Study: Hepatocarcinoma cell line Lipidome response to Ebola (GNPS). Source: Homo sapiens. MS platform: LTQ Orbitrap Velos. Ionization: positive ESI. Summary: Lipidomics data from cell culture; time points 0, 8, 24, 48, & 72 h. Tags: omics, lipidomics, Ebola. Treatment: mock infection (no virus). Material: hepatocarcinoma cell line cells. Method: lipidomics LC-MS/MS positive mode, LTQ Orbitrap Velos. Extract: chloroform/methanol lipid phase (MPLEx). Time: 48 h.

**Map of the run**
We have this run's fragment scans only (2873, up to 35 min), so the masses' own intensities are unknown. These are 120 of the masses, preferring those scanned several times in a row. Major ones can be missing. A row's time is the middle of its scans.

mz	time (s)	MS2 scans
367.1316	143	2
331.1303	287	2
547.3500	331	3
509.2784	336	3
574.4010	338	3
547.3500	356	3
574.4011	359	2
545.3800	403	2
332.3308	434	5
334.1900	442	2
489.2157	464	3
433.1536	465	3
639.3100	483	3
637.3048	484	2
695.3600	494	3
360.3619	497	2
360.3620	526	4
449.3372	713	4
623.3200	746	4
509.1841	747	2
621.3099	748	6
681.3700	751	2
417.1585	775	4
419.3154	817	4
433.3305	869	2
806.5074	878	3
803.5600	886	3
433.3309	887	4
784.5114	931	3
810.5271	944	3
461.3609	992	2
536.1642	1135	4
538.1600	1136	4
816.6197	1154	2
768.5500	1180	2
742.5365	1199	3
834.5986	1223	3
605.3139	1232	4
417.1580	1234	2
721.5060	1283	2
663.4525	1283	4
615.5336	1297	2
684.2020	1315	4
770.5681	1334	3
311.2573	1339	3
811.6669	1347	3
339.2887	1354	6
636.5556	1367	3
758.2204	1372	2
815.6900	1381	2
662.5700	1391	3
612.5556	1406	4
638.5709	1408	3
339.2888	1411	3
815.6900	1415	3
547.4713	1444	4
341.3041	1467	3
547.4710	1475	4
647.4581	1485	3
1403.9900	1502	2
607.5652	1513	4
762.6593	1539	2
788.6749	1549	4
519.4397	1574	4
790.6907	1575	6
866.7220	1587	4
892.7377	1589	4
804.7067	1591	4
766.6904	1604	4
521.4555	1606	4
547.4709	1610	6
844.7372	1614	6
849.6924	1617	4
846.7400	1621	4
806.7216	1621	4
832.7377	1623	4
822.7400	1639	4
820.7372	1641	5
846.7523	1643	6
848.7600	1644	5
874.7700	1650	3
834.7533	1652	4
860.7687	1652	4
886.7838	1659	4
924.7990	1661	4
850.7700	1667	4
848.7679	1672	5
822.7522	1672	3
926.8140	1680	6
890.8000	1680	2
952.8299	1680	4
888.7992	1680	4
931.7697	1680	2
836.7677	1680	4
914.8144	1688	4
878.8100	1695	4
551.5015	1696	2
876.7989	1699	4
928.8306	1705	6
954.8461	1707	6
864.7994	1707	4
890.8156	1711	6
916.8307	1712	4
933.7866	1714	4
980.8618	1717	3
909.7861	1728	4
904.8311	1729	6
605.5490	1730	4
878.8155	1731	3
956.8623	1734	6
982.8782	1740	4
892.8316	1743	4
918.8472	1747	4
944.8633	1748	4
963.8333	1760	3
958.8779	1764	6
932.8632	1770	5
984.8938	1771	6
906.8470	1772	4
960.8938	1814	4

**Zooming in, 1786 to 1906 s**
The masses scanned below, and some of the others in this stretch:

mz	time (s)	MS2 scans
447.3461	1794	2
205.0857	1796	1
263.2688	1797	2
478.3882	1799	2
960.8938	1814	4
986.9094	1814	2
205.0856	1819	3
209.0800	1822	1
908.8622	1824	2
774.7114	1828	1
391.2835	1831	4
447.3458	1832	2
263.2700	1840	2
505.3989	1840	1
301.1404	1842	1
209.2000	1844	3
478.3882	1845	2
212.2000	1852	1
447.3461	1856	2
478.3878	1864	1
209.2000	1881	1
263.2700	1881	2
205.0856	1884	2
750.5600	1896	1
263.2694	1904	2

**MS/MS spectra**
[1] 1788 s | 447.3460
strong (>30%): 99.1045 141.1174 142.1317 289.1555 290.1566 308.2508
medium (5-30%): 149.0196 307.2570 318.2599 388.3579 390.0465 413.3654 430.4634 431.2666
Tentative composition C28H47O4+. This scan alone may not settle the call. Some main peaks are unassigned, so the spectrum may be mixed.

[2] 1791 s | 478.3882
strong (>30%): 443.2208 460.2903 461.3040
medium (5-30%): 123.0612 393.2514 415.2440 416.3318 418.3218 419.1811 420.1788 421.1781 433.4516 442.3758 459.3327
Tentative composition C29H52NO4+. This scan alone may not settle the call. Some main peaks are unassigned, so the spectrum may be mixed.

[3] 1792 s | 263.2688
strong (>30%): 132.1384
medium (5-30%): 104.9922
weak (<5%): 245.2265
Tentative composition C14H35N2O2+.
Assigned peaks:
- 132.1384 = C7H18NO+

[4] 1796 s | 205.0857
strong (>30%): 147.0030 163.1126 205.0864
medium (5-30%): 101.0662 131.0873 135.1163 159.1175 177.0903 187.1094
Tentative composition C12H13O3+. This scan alone may not settle the call.

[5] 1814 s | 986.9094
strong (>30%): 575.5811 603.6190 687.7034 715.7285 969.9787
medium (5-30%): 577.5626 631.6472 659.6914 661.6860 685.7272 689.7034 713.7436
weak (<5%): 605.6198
Ion C63H120NO6+, likely [M+NH4]+ of C63H116O6; structure open.

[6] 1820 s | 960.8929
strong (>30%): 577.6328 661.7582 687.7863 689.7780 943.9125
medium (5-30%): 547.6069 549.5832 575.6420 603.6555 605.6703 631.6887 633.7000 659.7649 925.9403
Tentative composition C61H118NO6+. Class: Glycerolipids.
Assigned peaks:
- 661.7582 = C47H97+

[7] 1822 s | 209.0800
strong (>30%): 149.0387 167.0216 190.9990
Tentative composition C11H13O4+. This scan alone may not settle the call. Some main peaks are unassigned, so the spectrum may be mixed.

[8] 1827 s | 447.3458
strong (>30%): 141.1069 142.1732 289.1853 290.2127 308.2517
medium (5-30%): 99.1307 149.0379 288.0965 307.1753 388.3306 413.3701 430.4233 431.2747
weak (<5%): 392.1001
Tentative composition C28H47O4+. Some main peaks are unassigned, so the spectrum may be mixed.

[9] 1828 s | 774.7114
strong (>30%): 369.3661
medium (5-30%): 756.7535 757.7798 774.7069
Tentative composition C53H92NO2+. This scan alone may not settle the call. Some main peaks are unassigned, so the spectrum may be mixed.

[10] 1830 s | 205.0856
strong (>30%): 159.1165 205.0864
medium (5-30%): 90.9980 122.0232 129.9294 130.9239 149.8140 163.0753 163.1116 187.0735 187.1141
Tentative composition C12H13O3+. This scan alone may not settle the call.

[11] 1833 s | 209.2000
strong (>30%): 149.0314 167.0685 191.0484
Likely siloxane background ion. This scan alone may not settle the call.

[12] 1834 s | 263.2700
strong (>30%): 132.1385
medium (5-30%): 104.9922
Tentative composition C14H35N2O2+.
Assigned peaks:
- 132.1385 = C7H18NO+

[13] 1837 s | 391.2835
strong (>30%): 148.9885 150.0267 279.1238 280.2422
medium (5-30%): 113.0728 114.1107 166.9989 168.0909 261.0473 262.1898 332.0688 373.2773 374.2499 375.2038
Tentative composition C24H39O4+. Some main peaks are unassigned, so the spectrum may be mixed.

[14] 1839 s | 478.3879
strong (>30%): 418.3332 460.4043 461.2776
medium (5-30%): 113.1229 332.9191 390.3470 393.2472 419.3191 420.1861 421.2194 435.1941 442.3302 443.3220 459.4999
Tentative composition C29H52NO4+. Some main peaks are unassigned, so the spectrum may be mixed.

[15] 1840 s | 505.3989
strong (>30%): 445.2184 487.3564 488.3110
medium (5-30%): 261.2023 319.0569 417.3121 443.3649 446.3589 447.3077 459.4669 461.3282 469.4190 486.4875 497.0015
Tentative composition C30H53N2O4+. This scan alone may not settle the call. Some main peaks are unassigned, so the spectrum may be mixed.

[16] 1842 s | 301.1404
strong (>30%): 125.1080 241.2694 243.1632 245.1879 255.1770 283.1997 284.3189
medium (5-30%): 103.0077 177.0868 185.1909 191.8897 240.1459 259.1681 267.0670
Tentative composition C16H22NaO4+. This scan alone may not settle the call. Some main peaks are unassigned, so the spectrum may be mixed.

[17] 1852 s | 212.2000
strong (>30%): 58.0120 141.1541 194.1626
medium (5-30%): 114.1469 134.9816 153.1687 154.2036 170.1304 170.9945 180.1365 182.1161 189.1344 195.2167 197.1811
Tentative composition C13H26NO+. This scan alone may not settle the call. Some main peaks are unassigned, so the spectrum may be mixed.

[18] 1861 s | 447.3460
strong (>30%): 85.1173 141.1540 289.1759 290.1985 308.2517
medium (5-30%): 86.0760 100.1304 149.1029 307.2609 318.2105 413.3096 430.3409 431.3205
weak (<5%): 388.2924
Ion formula C28H47O4+; adduct and structure open. This scan alone may not settle the call. Some main peaks are unassigned, so the spectrum may be mixed.

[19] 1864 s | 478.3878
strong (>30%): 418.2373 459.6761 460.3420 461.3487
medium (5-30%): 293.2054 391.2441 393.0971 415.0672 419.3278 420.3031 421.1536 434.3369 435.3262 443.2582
Tentative composition C29H52NO4+. Some main peaks are unassigned, so the spectrum may be mixed.

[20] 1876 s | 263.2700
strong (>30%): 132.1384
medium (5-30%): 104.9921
Tentative composition C14H35N2O2+.
Assigned peaks:
- 132.1384 = C7H18NO+

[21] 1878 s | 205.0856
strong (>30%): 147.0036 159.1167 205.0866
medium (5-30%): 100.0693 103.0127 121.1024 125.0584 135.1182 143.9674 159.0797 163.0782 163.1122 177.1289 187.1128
Tentative composition C12H13O3+. This scan alone may not settle the call.

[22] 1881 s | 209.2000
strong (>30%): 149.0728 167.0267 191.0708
Likely siloxane background ion. This scan alone may not settle the call.

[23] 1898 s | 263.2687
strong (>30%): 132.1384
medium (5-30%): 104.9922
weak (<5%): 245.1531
Tentative composition C14H35N2O2+.
Assigned peaks:
- 132.1384 = C7H18NO+

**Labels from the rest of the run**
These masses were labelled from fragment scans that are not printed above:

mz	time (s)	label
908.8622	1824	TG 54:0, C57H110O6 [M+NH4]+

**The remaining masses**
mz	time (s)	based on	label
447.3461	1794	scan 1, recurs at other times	tentatively C28H47O4+ (the spectrum may be mixed) (perhaps background, or a peak's tail)
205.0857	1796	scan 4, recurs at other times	tentatively C12H13O3+ (perhaps background, or a peak's tail)
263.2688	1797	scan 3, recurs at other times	tentatively C14H35N2O2+ (perhaps background, or a peak's tail)
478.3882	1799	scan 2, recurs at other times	tentatively C29H52NO4+ (the spectrum may be mixed) (perhaps background, or a peak's tail)
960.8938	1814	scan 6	tentatively C61H118NO6+
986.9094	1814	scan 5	probably C63H116O6 [M+NH4]+
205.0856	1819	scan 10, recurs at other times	tentatively C12H13O3+ (perhaps background, or a peak's tail)
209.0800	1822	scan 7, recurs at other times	tentatively C11H13O4+ (the spectrum may be mixed) (perhaps background, or a peak's tail)
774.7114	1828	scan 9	tentatively C53H92NO2+ (the spectrum may be mixed)
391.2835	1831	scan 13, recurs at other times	tentatively C24H39O4+ (the spectrum may be mixed) (perhaps background, or a peak's tail)
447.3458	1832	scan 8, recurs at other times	tentatively C28H47O4+ (the spectrum may be mixed) (perhaps background, or a peak's tail)
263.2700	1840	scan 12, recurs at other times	tentatively C14H35N2O2+ (perhaps background, or a peak's tail)
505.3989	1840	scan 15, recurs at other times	tentatively C30H53N2O4+ (the spectrum may be mixed) (perhaps background, or a peak's tail)
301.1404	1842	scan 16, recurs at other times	tentatively C16H22NaO4+ (the spectrum may be mixed) (perhaps background, or a peak's tail)
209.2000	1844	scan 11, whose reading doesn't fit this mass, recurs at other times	unknown (perhaps background, or a peak's tail)
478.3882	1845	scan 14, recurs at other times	tentatively C29H52NO4+ (the spectrum may be mixed) (perhaps background, or a peak's tail)
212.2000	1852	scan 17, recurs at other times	tentatively C13H26NO+ (the spectrum may be mixed) (perhaps background, or a peak's tail)
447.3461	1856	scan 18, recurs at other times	probably C28H47O4+ (the spectrum may be mixed) (perhaps background, or a peak's tail)
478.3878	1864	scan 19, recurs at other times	tentatively C29H52NO4+ (the spectrum may be mixed) (perhaps background, or a peak's tail)
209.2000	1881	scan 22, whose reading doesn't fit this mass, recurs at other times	unknown (perhaps background, or a peak's tail)
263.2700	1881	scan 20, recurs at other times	tentatively C14H35N2O2+ (perhaps background, or a peak's tail)
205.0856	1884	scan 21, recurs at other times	tentatively C12H13O3+ (perhaps background, or a peak's tail)
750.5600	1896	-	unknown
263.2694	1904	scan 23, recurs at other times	tentatively C14H35N2O2+ (perhaps background, or a peak's tail)